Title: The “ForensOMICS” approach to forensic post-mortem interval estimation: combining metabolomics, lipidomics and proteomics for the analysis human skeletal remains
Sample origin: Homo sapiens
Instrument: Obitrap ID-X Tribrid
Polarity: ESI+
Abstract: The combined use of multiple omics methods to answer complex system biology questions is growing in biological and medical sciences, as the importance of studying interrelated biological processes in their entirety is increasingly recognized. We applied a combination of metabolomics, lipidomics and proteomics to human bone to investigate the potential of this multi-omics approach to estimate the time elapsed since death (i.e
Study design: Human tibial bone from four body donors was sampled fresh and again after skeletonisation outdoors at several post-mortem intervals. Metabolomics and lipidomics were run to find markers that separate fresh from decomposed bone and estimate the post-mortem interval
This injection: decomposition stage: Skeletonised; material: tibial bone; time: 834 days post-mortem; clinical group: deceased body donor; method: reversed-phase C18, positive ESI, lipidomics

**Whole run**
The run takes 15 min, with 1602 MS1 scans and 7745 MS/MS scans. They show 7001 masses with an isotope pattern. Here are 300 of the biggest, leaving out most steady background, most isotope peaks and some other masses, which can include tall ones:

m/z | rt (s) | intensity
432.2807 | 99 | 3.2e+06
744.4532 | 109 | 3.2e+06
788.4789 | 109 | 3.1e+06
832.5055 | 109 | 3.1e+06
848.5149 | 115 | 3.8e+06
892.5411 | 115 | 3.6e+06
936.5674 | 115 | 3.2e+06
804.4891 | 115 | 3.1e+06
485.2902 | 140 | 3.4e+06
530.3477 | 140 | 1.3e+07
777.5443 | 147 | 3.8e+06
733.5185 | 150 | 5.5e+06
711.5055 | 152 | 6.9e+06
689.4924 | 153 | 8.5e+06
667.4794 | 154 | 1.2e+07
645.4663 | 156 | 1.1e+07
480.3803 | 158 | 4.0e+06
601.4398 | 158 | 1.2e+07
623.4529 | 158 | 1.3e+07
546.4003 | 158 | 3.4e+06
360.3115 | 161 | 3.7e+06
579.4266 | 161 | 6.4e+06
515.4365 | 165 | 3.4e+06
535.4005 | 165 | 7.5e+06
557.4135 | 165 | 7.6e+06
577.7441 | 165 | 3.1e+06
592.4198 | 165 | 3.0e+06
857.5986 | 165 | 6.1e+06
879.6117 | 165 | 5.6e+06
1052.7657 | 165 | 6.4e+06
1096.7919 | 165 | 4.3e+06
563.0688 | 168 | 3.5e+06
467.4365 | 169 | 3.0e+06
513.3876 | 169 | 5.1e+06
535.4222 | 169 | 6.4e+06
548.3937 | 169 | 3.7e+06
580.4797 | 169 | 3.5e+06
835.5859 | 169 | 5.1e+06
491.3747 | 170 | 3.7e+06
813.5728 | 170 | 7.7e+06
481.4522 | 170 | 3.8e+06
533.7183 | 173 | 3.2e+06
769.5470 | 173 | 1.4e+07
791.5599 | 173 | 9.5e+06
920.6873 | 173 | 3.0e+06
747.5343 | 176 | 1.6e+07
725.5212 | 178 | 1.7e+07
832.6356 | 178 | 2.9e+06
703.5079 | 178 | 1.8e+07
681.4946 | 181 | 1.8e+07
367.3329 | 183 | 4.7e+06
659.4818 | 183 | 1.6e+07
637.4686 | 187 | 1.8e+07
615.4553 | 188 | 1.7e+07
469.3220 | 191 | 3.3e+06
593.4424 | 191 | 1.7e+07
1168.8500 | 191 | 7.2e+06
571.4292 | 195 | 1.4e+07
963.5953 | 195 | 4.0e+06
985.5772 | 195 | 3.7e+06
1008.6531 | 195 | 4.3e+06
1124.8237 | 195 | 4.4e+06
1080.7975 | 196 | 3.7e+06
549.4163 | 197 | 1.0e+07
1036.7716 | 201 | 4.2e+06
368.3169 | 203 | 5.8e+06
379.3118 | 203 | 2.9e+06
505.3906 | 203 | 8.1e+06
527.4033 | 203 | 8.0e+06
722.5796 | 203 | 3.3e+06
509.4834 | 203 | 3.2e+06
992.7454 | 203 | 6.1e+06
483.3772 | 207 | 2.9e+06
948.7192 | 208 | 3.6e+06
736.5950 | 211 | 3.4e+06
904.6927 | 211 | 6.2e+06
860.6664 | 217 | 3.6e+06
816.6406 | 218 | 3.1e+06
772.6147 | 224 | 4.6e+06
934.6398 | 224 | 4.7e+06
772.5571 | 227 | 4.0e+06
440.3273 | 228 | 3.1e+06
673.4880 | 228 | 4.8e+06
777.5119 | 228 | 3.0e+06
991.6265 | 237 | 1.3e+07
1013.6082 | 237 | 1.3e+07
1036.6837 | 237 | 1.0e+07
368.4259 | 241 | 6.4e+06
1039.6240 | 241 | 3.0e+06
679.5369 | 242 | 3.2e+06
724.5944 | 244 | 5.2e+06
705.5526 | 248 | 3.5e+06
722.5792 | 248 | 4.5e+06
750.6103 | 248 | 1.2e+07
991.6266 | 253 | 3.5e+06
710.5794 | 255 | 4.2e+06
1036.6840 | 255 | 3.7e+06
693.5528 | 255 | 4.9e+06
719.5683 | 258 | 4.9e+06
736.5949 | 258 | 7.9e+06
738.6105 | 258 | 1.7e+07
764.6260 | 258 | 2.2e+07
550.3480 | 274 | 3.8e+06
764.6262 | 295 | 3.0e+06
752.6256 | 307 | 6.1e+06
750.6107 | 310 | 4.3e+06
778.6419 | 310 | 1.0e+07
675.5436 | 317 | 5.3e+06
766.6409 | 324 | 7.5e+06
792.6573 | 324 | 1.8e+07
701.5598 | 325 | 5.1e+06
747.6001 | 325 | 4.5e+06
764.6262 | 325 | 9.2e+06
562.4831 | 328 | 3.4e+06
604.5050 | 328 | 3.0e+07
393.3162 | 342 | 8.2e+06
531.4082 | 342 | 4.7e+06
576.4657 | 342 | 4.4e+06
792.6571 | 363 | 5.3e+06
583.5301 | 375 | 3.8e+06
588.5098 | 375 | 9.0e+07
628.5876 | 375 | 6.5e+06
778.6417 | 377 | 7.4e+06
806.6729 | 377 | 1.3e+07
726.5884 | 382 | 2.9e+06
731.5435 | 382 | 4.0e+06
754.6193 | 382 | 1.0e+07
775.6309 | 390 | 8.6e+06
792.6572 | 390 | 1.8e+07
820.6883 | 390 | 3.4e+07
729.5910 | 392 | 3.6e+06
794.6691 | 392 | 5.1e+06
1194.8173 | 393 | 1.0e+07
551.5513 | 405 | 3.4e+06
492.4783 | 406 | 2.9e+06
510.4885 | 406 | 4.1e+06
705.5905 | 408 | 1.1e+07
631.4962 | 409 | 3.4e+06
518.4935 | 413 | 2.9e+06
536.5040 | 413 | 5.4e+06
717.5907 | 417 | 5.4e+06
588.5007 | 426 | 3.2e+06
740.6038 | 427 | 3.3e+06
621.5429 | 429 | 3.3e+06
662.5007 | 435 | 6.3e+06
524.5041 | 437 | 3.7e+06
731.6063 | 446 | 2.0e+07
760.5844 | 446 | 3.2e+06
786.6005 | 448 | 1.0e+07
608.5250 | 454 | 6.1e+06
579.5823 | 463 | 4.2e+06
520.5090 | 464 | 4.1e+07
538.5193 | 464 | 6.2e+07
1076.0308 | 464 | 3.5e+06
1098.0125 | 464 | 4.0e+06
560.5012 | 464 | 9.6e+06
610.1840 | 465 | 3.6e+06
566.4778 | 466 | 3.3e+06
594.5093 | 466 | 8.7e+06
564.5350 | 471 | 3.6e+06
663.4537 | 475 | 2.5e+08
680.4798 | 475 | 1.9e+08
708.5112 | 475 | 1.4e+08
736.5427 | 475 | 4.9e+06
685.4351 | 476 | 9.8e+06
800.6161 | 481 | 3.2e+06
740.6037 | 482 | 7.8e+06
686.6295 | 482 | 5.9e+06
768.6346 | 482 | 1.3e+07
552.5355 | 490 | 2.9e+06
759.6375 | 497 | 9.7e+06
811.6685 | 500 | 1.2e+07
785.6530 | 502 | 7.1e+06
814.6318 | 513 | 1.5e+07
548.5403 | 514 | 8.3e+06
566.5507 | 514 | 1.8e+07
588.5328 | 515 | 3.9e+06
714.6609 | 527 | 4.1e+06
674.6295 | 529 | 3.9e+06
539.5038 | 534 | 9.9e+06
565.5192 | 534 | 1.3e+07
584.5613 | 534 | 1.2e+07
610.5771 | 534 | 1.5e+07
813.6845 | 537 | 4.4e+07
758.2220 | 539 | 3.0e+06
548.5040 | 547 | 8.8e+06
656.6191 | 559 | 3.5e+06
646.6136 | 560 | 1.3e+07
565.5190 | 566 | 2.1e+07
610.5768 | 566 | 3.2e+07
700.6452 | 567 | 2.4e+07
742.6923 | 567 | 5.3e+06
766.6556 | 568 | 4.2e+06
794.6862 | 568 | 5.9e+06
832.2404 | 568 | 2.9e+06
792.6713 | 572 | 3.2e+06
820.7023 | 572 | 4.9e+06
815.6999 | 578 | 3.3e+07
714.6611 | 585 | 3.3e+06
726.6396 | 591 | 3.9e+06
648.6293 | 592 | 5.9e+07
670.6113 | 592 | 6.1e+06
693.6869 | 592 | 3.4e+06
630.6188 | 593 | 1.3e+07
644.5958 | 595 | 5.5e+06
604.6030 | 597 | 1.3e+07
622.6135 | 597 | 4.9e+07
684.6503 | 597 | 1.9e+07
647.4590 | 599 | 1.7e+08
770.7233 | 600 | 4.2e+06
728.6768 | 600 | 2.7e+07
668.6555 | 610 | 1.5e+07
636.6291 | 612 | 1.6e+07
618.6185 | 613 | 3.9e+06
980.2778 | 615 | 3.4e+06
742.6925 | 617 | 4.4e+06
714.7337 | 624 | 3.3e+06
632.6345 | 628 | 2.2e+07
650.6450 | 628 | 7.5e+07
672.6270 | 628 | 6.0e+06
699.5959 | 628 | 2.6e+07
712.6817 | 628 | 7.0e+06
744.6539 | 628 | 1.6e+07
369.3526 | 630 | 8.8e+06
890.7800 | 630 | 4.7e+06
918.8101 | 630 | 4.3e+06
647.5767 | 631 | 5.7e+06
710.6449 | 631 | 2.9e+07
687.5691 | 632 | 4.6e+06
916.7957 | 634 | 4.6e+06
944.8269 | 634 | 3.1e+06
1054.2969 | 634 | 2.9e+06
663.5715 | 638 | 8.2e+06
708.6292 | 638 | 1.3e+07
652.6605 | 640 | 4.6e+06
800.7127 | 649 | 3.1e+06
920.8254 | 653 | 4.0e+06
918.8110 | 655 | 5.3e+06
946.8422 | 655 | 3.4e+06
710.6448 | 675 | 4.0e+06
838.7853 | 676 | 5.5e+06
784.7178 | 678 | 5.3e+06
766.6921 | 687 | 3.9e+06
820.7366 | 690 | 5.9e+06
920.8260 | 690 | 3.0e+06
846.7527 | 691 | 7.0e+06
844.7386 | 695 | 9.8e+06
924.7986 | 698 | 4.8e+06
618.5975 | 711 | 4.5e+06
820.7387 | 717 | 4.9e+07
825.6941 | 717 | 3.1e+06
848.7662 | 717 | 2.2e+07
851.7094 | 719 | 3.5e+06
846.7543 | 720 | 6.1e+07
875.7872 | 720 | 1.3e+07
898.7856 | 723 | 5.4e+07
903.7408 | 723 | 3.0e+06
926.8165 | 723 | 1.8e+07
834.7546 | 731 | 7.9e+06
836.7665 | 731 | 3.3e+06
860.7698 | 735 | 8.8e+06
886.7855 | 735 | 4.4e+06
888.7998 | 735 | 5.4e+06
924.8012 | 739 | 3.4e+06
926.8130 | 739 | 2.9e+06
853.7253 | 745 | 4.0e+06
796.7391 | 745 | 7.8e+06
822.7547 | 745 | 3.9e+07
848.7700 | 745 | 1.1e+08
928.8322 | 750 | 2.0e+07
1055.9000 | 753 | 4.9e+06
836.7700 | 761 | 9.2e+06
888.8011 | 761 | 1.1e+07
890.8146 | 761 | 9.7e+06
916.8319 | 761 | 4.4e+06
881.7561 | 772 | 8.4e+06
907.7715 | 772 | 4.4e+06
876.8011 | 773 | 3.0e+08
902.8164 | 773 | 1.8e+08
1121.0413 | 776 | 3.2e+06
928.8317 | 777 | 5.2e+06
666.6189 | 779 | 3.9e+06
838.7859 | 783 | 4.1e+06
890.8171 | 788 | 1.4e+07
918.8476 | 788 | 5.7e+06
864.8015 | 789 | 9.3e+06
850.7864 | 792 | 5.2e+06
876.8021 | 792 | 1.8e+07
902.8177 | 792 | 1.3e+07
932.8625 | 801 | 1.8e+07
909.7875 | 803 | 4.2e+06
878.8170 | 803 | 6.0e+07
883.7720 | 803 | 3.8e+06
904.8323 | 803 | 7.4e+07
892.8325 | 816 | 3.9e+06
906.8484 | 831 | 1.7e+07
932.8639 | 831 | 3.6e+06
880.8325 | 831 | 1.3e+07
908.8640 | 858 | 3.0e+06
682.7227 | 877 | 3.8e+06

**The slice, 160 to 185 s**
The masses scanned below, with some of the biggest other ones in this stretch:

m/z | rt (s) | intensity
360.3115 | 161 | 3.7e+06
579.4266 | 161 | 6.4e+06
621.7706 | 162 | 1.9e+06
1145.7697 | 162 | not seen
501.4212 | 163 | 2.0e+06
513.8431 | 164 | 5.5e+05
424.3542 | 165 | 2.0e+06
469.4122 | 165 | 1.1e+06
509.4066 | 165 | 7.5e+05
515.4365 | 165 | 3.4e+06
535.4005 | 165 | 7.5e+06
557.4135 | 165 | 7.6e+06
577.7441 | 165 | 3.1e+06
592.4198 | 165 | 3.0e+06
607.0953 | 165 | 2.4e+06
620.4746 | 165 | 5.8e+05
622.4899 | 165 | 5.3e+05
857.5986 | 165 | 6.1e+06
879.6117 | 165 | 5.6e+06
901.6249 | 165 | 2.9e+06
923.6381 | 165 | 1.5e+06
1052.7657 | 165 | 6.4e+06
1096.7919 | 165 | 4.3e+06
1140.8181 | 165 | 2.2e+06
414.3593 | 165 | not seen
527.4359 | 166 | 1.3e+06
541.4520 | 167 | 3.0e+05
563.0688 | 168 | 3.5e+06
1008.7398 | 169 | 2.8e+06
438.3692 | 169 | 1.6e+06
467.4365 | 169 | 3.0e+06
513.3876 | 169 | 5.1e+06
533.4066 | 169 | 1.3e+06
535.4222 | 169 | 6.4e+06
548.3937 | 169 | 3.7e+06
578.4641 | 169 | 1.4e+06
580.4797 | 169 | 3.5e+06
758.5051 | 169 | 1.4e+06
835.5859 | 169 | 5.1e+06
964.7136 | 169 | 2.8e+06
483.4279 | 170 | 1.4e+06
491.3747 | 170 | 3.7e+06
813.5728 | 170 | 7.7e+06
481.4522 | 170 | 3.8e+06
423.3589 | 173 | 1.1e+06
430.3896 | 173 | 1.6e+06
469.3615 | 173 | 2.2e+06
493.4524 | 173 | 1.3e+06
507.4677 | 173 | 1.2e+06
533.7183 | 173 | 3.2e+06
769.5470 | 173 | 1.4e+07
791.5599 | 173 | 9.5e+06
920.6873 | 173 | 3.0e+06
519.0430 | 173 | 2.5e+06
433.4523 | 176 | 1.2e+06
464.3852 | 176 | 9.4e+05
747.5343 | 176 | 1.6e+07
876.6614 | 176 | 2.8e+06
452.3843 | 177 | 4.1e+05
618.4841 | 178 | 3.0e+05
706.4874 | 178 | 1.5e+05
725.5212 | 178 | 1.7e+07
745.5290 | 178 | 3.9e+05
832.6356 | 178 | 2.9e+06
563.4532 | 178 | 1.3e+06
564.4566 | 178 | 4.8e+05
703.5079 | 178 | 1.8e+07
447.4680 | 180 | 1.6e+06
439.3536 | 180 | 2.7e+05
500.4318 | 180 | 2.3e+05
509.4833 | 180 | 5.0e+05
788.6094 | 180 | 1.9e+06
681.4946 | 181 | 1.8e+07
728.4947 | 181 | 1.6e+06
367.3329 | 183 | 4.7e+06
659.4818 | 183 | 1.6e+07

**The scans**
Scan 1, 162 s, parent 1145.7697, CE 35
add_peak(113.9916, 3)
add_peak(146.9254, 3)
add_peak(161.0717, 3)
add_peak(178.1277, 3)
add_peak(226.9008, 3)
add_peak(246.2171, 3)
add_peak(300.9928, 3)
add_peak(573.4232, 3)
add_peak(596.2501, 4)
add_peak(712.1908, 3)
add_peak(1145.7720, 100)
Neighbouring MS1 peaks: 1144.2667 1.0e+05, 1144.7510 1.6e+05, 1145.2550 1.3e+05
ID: Ion formula probably C56H114NaO21+. This ion alone may not settle the call.

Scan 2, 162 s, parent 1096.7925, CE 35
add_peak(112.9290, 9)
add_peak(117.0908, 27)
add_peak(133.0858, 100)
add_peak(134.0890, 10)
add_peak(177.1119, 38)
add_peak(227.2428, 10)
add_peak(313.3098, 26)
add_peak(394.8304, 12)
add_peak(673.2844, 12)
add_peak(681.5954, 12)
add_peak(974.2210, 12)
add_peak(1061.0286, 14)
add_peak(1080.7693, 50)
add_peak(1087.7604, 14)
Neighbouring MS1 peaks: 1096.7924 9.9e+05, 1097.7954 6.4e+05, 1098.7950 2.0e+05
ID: Small ions: 117.0908 C6H13O2+. Formula: undetermined. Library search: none.

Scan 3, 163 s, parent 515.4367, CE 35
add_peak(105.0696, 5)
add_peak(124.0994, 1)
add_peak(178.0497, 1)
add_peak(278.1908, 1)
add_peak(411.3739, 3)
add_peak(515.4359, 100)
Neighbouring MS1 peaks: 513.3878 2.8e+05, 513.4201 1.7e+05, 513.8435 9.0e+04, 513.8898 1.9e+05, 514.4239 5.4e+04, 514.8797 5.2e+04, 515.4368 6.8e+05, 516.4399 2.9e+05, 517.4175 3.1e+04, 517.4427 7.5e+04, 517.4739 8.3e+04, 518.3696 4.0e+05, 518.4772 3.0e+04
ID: Formula candidates: C36H55N2+ 0.60. If C36H55N2+: assigned product ions: 411.3739 C28H47N2+, 278.1908 C20H24N+, 105.0696 C8H9+. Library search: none.

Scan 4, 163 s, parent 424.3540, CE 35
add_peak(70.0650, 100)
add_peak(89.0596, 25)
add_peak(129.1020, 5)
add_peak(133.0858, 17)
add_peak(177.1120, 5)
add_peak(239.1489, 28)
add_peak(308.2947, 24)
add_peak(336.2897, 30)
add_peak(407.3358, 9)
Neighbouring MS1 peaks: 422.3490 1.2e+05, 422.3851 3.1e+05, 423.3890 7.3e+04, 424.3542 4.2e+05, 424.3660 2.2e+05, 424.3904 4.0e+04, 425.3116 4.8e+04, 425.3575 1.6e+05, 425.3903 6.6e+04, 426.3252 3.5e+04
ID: Small ions: 129.1020 C6H13N2O+, 89.0596 C4H9O2+, 70.0650 C4H8N+. Possible markers: 89.0596 (polyethylene glycol unit), 70.0650 (proline immonium). Formula: undetermined. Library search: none.

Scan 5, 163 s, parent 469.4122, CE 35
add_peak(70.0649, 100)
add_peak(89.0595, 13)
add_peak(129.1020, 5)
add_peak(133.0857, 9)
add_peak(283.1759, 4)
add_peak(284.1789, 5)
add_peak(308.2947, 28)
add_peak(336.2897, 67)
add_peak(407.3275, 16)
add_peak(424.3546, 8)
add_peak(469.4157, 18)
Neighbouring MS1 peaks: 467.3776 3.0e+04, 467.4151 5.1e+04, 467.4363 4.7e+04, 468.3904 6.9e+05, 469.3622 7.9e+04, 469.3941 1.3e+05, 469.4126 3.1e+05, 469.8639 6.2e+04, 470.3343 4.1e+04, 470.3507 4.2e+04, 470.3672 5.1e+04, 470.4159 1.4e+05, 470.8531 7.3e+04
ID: Small ions: 89.0595 C4H9O2+, 70.0649 C4H8N+. Possible markers: 70.0649 (proline immonium). Formula candidates: C26H53N4O3+ 0.18. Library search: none.

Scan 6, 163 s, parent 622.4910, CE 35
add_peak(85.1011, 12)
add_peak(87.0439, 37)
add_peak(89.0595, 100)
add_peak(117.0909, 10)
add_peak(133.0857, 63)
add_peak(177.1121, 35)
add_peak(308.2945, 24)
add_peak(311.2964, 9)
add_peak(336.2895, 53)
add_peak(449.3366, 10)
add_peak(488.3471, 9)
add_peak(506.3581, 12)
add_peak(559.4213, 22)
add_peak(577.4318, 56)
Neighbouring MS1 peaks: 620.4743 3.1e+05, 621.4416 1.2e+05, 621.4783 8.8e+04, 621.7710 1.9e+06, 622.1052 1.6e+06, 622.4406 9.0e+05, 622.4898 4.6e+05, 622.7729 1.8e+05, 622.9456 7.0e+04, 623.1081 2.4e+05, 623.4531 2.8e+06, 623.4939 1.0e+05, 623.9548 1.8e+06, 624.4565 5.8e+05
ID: Neutral losses: C2H7N to 577.4318. Small ions: 117.0909 C6H13O2+, 89.0595 C4H9O2+, 87.0439 C4H7O2+, 85.1011 C6H13+. Possible markers: 89.0595 (polyethylene glycol unit). Formula: undetermined. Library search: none. The spectrum may be mixed.

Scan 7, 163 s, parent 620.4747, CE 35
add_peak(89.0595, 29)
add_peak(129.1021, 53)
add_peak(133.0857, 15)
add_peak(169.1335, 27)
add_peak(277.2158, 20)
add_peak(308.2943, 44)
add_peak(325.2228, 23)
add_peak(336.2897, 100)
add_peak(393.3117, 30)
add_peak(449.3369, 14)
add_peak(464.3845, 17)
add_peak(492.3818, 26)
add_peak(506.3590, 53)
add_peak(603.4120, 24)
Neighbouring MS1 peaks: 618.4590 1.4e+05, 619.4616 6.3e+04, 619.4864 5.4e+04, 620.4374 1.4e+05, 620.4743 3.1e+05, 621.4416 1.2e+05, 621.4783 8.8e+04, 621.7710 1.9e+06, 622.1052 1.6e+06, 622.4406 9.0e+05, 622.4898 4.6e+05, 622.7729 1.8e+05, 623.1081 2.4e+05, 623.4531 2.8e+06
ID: Small ions: 169.1335 C9H17N2O+, 129.1021 C6H13N2O+, 89.0595 C4H9O2+. Possible markers: 89.0595 (polyethylene glycol unit). Formula: undetermined. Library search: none.

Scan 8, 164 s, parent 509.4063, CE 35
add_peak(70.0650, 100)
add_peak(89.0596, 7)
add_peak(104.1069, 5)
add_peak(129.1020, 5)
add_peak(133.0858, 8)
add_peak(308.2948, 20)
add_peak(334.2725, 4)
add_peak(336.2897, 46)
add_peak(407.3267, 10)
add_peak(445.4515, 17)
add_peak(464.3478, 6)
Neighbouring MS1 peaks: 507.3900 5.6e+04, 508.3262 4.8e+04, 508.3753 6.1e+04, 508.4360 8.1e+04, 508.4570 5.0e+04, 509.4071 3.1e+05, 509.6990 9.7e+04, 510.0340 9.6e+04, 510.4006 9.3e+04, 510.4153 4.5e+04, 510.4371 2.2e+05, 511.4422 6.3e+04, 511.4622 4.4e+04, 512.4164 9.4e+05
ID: Small ions: 89.0596 C4H9O2+, 70.0650 C4H8N+. Possible markers: 70.0650 (proline immonium). Formula candidates: C28H53N4O4+ 0.21. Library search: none.

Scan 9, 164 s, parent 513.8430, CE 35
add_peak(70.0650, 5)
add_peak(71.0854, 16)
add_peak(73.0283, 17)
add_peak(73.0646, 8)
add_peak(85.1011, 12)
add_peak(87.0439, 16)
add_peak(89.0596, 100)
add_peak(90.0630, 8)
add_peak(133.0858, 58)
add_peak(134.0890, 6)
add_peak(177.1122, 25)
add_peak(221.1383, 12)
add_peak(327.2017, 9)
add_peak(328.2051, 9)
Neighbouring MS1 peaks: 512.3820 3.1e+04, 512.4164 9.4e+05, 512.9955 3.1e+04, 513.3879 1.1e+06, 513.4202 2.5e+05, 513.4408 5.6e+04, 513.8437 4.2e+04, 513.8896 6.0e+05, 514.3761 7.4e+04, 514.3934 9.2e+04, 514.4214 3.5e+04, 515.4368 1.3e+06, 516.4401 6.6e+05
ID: Small ions: 89.0596 C4H9O2+, 87.0439 C4H7O2+, 85.1011 C6H13+, 73.0646 C4H9O+, 73.0283 C3H5O2+, 71.0854 C5H11+, 70.0650 C4H8N+. Possible markers: 89.0596 (polyethylene glycol unit). Formula: undetermined. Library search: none. The spectrum may be mixed.

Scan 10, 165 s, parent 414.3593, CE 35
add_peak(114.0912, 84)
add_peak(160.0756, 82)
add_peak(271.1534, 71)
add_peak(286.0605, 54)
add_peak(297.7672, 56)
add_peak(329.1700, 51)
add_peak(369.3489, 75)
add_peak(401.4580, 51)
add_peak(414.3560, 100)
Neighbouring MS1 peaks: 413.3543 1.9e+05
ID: Ion formula probably C24H48NO4+. This scan alone may not settle the call.

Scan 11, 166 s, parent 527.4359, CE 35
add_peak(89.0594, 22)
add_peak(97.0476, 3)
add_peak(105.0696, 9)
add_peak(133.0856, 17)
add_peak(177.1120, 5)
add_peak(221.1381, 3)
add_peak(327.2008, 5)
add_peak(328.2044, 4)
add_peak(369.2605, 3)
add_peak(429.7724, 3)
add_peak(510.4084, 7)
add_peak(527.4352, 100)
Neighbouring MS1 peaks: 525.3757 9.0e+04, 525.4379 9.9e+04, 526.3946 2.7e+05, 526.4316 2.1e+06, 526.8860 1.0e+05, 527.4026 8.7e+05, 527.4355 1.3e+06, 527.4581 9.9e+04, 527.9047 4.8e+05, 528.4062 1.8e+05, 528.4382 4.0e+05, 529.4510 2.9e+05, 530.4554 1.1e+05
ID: Neutral losses: NH3 to 510.4084. Small ions: 105.0696 C8H9+, 89.0594 C4H9O2+. Possible markers: 89.0594 (polyethylene glycol unit). Formula: undetermined. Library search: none. The spectrum may be mixed.

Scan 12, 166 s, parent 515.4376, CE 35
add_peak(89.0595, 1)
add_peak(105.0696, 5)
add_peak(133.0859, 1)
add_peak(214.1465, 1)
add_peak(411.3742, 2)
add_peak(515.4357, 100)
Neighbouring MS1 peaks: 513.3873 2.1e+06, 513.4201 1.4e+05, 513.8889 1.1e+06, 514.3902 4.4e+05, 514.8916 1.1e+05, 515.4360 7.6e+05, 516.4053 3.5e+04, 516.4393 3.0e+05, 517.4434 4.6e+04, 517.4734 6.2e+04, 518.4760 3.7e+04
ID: Small ions: 105.0696 C8H9+, 89.0595 C4H9O2+. Formula: undetermined. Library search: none.

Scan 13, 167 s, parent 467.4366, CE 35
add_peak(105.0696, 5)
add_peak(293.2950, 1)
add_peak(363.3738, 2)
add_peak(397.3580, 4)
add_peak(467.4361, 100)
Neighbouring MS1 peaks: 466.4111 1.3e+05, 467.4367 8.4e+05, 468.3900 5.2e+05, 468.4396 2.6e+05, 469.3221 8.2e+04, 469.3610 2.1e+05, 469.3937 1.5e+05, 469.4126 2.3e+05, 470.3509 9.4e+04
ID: Likely formula C32H55N2 ([M]+, ion C32H55N2+). Class: Azoles.
Chance of each structure for C32H55N2 [M]+: CCCCCCCCCCCCCCCCc1n(CCCCC)cc[n+]1CCc1ccccc1 (in silico) (0.21); something else (0.79)
Assigned peaks: 467.4361: C32H55N2+ precursor; 397.3580: C27H45N2+ (C5H10 lost); 363.3738: C24H47N2+ (C8H8 lost); 293.2950: C19H37N2+ (C13H18 lost); 105.0696: C8H9+

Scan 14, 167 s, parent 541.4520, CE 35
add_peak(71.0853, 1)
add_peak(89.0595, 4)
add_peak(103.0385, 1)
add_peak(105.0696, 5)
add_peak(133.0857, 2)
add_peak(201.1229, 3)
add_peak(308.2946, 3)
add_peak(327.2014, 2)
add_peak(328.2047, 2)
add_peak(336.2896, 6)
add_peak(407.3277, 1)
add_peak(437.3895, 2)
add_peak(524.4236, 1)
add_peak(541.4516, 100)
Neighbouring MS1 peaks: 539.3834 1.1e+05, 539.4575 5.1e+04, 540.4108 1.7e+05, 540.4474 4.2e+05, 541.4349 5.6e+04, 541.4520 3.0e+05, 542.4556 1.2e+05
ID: Neutral losses: NH3 to 524.4236. Small ions: 105.0696 C8H9+, 103.0385 C4H7O3+, 89.0595 C4H9O2+, 71.0853 C5H11+. Possible markers: 89.0595 (polyethylene glycol unit). Formula: undetermined. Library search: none.

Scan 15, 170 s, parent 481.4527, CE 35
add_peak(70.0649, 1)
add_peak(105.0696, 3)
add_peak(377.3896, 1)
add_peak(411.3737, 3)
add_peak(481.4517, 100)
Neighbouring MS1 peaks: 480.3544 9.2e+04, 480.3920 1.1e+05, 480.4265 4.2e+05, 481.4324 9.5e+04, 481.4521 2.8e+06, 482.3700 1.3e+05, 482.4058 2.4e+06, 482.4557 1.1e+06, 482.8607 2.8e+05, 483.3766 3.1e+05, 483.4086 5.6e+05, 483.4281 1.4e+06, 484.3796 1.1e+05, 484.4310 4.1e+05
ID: The ion is C33H57N2+.
Assigned peaks: 481.4517: C33H57N2+ precursor; 411.3737: C28H47N2+ (C5H10 lost); 377.3896: C25H49N2+ (C8H8 lost); 105.0696: C8H9+; 70.0649: C4H8N+

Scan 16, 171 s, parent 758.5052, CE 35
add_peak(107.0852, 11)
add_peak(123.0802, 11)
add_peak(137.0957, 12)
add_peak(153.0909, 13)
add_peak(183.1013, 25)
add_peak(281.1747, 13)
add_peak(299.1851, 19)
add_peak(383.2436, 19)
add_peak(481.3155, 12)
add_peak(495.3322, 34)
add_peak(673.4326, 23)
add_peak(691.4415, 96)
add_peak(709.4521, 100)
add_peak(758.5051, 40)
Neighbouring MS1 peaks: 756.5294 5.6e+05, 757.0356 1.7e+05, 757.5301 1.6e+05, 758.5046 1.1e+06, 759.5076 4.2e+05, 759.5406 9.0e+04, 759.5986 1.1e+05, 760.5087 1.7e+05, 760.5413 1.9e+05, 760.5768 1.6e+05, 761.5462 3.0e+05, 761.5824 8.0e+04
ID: Likely formula C40H68O12 ([M+NH4]+, ion C40H72NO12+).
Chance of each structure for C40H68O12 [M+NH4]+: COC1CC(CC2CCC(C)C(C(C)C(=O)O)O2)OC2(OC(C)(C3CCC(C)(C4OC(C(O)C(C)CC(C)C(O)C(=O)O)CC4C)O3)CC2C)C1C (0.20); CCC1(C2OC(C3OC(COC(C)=O)(OC)C(C)CC3C)CC2C)CCC(C2(C)CCC3(CC(O)C(C)C(C(C)C(OC)C(C)C(=O)OC)O3)O2)O1 (0.04); something else (0.76)
Assigned peaks: 758.5051: C40H72NO12+ precursor; 709.4521: C39H65O11+; 691.4415: C39H63O10+; 673.4326: C39H61O9+; 495.3322: C28H47O7+; 481.3155: C27H45O7+; 383.2436: C21H35O6+; 299.1851: C16H27O5+; 281.1747: C16H25O4+; 183.1013: C10H15O3+; 153.0909: C9H13O2+; 137.0957: C9H13O+; 123.0802: C8H11O+; 107.0852: C8H11+

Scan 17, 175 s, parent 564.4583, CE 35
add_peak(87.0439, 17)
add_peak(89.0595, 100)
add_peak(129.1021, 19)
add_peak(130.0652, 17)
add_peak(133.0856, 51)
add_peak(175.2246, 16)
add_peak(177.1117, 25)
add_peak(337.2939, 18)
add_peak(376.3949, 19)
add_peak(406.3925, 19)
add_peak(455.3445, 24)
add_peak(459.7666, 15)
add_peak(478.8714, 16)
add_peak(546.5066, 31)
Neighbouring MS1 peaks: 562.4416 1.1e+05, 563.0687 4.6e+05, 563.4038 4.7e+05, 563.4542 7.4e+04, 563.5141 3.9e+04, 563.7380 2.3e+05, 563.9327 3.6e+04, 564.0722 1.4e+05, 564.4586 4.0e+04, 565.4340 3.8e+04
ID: Ion formula probably C32H59N4O4+. What was isolated is the M+1 isotope of that ion. The spectrum may be mixed.

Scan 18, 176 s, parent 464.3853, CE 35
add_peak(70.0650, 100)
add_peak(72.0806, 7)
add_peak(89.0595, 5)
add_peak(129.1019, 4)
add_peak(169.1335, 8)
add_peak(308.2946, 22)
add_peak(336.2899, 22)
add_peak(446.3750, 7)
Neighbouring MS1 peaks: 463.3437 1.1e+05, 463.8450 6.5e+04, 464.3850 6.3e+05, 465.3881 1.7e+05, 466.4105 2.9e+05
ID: Ion formula probably C27H50N3O3+.
Assigned peaks: 446.3750: C27H48N3O2+ (H2O lost); 336.2899: C21H38NO2+ (C6H12N2O lost); 308.2946: C20H38NO+ (C7H12N2O2 lost); 169.1335: C9H17N2O+; 129.1019: C6H13N2O+; 72.0806: C4H10N+; 70.0650: C4H8N+

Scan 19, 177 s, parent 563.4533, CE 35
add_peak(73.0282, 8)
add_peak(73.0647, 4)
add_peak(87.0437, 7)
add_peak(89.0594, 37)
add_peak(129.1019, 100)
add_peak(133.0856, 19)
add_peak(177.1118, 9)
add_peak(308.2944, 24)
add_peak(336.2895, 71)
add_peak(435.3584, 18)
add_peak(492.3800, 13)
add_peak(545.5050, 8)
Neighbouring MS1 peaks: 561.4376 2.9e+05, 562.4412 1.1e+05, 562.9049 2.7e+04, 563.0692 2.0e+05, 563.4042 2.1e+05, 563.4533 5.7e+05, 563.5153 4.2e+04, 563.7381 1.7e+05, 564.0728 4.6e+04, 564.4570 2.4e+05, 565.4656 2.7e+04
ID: The ion is C32H59N4O4+.
Assigned peaks: 492.3800: C28H50N3O4+ (C4H9N lost); 435.3584: C26H47N2O3+ (C6H12N2O lost); 336.2895: C21H38NO2+; 308.2944: C20H38NO+; 129.1019: C6H13N2O+; 87.0437: C4H7O2+; 73.0647: C4H9O+; 73.0282: C3H5O2+

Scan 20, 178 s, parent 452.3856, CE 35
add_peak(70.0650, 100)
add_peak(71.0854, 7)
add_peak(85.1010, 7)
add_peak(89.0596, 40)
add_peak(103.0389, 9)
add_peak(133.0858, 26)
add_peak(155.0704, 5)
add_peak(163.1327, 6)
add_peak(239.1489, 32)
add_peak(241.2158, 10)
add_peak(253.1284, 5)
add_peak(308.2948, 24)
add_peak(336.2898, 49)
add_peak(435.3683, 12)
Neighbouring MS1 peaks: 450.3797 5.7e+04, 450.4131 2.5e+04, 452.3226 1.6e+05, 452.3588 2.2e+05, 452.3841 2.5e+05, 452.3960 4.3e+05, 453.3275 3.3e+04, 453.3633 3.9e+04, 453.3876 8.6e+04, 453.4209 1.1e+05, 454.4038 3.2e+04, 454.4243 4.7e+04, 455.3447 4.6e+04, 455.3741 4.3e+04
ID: Small ions: 163.1327 C8H19O3+, 103.0389 C4H7O3+, 89.0596 C4H9O2+, 85.1010 C6H13+, 71.0854 C5H11+, 70.0650 C4H8N+. Possible markers: 89.0596 (polyethylene glycol unit), 70.0650 (proline immonium). Formula: undetermined. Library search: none. The spectrum may be mixed.

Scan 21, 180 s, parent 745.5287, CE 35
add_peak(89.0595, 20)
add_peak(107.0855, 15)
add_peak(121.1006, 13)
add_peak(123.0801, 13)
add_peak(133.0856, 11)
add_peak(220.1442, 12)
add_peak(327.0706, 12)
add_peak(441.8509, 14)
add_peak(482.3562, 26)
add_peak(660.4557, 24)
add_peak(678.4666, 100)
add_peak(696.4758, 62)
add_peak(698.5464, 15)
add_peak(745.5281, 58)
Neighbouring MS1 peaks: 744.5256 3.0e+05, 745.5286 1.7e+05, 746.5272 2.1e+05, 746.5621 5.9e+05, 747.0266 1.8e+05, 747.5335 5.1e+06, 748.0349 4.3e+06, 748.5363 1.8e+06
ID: Small ions: 123.0801 C8H11O+, 121.1006 C9H13+, 107.0855 C8H11+, 89.0595 C4H9O2+. Possible markers: 89.0595 (polyethylene glycol unit). Formula: undetermined. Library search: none.

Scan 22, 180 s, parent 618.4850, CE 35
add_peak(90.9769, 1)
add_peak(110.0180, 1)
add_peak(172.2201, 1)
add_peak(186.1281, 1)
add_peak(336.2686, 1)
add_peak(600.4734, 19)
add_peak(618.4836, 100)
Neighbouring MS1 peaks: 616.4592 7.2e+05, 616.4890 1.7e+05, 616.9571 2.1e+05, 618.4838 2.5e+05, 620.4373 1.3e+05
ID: Neutral losses: H2O to 600.4734. Formula candidates: C34H69NO6P+ 0.85; C36H64N3O5+ 0.15. If right, neutral C34H68NO6P, [M+H]+. If C34H69NO6P+: assigned product ions: 600.4734 C34H67NO5P+, 336.2686 C24H34N+, 186.1281 C13H16N+. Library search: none.

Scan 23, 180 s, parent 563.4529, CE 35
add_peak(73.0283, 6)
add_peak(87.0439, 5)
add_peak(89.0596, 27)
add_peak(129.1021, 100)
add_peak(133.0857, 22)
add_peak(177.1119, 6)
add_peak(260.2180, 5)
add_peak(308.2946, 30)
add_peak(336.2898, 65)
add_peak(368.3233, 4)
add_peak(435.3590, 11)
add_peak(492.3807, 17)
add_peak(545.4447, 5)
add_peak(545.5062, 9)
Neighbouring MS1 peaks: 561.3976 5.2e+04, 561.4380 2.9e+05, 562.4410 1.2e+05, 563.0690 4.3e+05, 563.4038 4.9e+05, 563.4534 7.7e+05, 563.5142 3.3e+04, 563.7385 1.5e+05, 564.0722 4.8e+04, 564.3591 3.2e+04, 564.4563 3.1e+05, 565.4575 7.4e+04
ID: The ion is C32H59N4O4+.
Assigned peaks: 492.3807: C28H50N3O4+ (C4H9N lost); 435.3590: C26H47N2O3+ (C6H12N2O lost); 336.2898: C21H38NO2+; 308.2946: C20H38NO+; 129.1021: C6H13N2O+; 87.0439: C4H7O2+; 73.0283: C3H5O2+

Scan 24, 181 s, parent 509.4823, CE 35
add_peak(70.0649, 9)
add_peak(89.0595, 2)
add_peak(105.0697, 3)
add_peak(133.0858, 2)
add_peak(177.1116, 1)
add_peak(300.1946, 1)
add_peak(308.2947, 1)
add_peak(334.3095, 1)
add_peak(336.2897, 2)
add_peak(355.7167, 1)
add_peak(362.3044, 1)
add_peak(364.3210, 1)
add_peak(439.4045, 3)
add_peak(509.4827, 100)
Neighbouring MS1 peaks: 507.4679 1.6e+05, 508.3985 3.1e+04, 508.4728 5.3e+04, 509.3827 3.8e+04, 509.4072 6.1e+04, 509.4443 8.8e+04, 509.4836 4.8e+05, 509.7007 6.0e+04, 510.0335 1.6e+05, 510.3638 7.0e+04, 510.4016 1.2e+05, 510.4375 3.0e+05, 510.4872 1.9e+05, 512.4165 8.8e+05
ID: Small ions: 105.0697 C8H9+, 89.0595 C4H9O2+, 70.0649 C4H8N+. Possible markers: 89.0595 (polyethylene glycol unit), 70.0649 (proline immonium). Formula: undetermined. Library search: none.

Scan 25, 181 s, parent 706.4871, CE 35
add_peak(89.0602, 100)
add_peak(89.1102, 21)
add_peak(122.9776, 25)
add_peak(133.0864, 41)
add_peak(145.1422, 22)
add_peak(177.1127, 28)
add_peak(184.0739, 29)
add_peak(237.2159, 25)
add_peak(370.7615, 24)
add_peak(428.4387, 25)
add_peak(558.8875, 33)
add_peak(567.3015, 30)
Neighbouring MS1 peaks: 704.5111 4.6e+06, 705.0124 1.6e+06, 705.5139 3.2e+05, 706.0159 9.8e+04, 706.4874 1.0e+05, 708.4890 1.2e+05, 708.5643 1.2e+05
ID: Small ions: 89.0602 C4H9O2+. Possible markers: 89.0602 (polyethylene glycol unit). Formula: undetermined. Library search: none.

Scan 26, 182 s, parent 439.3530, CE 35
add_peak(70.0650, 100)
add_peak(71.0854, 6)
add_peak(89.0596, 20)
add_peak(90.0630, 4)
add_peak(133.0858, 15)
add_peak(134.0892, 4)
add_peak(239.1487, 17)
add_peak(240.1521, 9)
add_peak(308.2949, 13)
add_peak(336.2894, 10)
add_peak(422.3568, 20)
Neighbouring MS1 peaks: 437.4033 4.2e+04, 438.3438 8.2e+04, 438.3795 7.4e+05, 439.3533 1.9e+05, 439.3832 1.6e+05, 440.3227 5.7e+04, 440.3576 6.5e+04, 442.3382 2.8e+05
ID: Ion formula probably C25H47N2O4+.
Assigned peaks: 336.2894: C21H38NO2+ (C4H9NO2 lost); 308.2949: C20H38NO+ (C5H9NO3 lost); 71.0854: C5H11+; 70.0650: C4H8N+

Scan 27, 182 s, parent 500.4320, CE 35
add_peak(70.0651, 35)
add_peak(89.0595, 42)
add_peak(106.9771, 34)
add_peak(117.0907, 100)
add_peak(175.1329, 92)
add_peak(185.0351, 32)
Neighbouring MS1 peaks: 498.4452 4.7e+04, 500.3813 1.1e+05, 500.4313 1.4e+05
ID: Ion formula probably C29H58NO5+. This scan alone may not settle the call.
Assigned peaks: 175.1329: C9H19O3+; 117.0907: C6H13O2+

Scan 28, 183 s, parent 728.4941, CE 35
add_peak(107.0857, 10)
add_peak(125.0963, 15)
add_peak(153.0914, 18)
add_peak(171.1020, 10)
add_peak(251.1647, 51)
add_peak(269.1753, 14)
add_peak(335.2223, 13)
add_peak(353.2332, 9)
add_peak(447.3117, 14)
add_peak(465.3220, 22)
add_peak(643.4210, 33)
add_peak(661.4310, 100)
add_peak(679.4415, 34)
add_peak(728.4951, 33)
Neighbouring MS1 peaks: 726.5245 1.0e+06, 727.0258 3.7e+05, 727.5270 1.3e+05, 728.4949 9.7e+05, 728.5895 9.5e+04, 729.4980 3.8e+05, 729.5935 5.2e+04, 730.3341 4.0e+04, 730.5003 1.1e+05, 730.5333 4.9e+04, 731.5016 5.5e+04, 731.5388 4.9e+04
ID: Likely formula C39H66O11 ([M+NH4]+, ion C39H70NO11+).
Assigned peaks: 728.4951: C39H70NO11+ precursor; 679.4415: C38H63O10+; 661.4310: C38H61O9+; 643.4210: C38H59O8+; 465.3220: C27H45O6+; 447.3117: C27H43O5+; 353.2332: C20H33O5+; 335.2223: C20H31O4+; 269.1753: C15H25O4+; 251.1647: C15H23O3+; 171.1020: C9H15O3+; 153.0914: C9H13O2+; 125.0963: C8H13O+; 107.0857: C8H11+

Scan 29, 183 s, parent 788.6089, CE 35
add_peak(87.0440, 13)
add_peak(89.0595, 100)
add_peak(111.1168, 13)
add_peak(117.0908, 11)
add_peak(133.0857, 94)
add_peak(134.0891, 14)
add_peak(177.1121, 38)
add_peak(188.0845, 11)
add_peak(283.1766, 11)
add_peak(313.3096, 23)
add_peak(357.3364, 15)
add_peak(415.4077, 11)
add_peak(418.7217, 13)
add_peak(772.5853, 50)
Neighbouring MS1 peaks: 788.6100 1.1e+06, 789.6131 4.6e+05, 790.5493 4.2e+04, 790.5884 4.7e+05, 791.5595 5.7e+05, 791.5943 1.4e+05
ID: [M+NH4]+ of C40H82O13; a weak lead is CCCCCCCCCCCCCCCCOCCOCCOCCOCCOCCOCCOCCOCCOCCOCCOCCOCCO or something close to it. Class: Organooxygen compounds.
Chance of each structure for C40H82O13 [M+NH4]+: CCCCCCCCCCCCCCCCOCCOCCOCCOCCOCCOCCOCCOCCOCCOCCOCCOCCO (0.20); CCCCCCCCC(CCCCCC)COCCOCCOCCOCCOCCOCCOCCOCCOCCOCCOCCOCCO (0.05); CCCCCCCCCCCCC(CC)COCCOCCOCCOCCOCCOCCOCCOCCOCCOCCOCCOCCO (0.04); something else (0.71)
Assigned peaks: 357.3364: C22H45O3+; 313.3096: C20H41O2+; 283.1766: C15H25NO4+•; 177.1121: C8H17O4+; 117.0908: C6H13O2+; 111.1168: C8H15+; 89.0595: C4H9O2+; 87.0440: C4H7O2+

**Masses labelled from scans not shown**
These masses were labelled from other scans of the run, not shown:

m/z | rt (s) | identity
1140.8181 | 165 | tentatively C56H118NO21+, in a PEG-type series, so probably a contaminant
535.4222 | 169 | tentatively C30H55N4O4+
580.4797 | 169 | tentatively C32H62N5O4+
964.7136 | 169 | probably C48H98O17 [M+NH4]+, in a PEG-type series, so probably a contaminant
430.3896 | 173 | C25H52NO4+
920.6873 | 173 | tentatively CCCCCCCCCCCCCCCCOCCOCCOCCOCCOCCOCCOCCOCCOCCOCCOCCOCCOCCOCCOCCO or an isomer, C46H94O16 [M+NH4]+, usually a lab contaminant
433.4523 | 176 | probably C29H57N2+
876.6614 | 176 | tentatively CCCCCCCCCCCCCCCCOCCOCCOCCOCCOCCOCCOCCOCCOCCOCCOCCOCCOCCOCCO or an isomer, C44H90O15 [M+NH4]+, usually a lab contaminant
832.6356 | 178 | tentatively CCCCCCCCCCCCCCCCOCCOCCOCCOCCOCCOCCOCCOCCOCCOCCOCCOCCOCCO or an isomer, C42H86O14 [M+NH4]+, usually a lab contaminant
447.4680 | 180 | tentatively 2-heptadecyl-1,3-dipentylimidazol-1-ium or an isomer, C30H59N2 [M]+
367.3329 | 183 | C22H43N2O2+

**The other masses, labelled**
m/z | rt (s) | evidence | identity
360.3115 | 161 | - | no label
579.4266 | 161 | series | likely an ethoxylated polymer, in a series 44.026 Da apart in neutral mass
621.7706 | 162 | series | likely an ethoxylated polymer, in a series 44.026 Da apart in neutral mass
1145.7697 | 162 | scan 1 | tentatively C56H114NaO21+ (not in the survey scan, so doubtful)
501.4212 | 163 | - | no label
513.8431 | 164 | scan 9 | no label
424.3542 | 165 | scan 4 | no label
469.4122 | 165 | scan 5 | no label
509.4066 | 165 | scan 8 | no label
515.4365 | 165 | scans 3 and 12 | no label
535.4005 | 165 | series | likely an ethoxylated polymer, in a series 44.026 Da apart in neutral mass
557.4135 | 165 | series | likely an ethoxylated polymer, in a series 44.026 Da apart in neutral mass
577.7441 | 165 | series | likely an ethoxylated polymer, in a series 44.026 Da apart in neutral mass
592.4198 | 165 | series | likely an ethoxylated polymer, in a series 44.026 Da apart in neutral mass
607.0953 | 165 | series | likely an ethoxylated polymer, in a series 44.026 Da apart in neutral mass
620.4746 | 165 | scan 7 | no label
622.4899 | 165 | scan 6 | no label
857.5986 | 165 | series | likely an ethoxylated polymer, in a series 44.026 Da apart in neutral mass
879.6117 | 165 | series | likely an ethoxylated polymer, in a series 44.026 Da apart in neutral mass
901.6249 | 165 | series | likely an ethoxylated polymer, in a series 44.026 Da apart in neutral mass
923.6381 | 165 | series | likely an ethoxylated polymer, in a series 44.026 Da apart in neutral mass
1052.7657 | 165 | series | likely an ethoxylated polymer, in a series 44.026 Da apart in neutral mass
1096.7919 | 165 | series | likely an ethoxylated polymer, in a series 44.026 Da apart in neutral mass
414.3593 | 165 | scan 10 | tentatively C24H48NO4+ (not in the survey scan, so doubtful)
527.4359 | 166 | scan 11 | no label
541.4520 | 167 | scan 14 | no label
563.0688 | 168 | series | likely an ethoxylated polymer, in a series 44.026 Da apart in neutral mass
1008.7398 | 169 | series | likely an ethoxylated polymer, in a series 44.026 Da apart in neutral mass
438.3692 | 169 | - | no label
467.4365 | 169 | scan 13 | probably C32H55N2 [M]+
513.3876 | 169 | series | likely an ethoxylated polymer, in a series 44.026 Da apart in neutral mass
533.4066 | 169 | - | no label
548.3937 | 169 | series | likely an ethoxylated polymer, in a series 44.026 Da apart in neutral mass
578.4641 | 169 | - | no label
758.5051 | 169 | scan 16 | probably C40H68O12 [M+NH4]+
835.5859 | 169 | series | likely an ethoxylated polymer, in a series 44.026 Da apart in neutral mass
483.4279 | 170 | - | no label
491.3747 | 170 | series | likely an ethoxylated polymer, in a series 44.026 Da apart in neutral mass
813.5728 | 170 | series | likely an ethoxylated polymer, in a series 44.026 Da apart in neutral mass
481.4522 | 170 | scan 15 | C33H57N2+
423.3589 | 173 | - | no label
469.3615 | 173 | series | likely an ethoxylated polymer, in a series 44.026 Da apart in neutral mass
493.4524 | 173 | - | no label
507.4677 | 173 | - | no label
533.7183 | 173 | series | likely an ethoxylated polymer, in a series 44.026 Da apart in neutral mass
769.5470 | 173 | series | likely an ethoxylated polymer, in a series 44.026 Da apart in neutral mass
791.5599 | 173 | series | likely an ethoxylated polymer, in a series 44.026 Da apart in neutral mass
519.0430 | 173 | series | likely an ethoxylated polymer, in a series 44.026 Da apart in neutral mass
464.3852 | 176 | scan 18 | tentatively C27H50N3O3+
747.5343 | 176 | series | likely an ethoxylated polymer, in a series 44.026 Da apart in neutral mass
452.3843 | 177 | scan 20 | no label
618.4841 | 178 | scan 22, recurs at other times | no label (perhaps background, or a peak's tail)
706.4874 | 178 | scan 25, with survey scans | probably an isotope peak of 705.9854
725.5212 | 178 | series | likely an ethoxylated polymer, in a series 44.026 Da apart in neutral mass
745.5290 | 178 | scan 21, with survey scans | probably an isotope peak of 744.5262
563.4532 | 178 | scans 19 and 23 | C32H59N4O4+
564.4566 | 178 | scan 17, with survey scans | probably an isotope peak of 563.4532
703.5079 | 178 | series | likely an ethoxylated polymer, in a series 44.026 Da apart in neutral mass
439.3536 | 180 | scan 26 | tentatively C25H47N2O4+
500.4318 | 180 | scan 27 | tentatively C29H58NO5+
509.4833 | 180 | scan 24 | no label
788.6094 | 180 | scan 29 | tentatively CCCCCCCCCCCCCCCCOCCOCCOCCOCCOCCOCCOCCOCCOCCOCCOCCOCCO or an isomer, C40H82O13 [M+NH4]+, usually a lab contaminant
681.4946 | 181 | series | likely an ethoxylated polymer, in a series 44.026 Da apart in neutral mass
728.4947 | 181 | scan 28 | probably C39H66O11 [M+NH4]+
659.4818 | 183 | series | likely an ethoxylated polymer, in a series 44.026 Da apart in neutral mass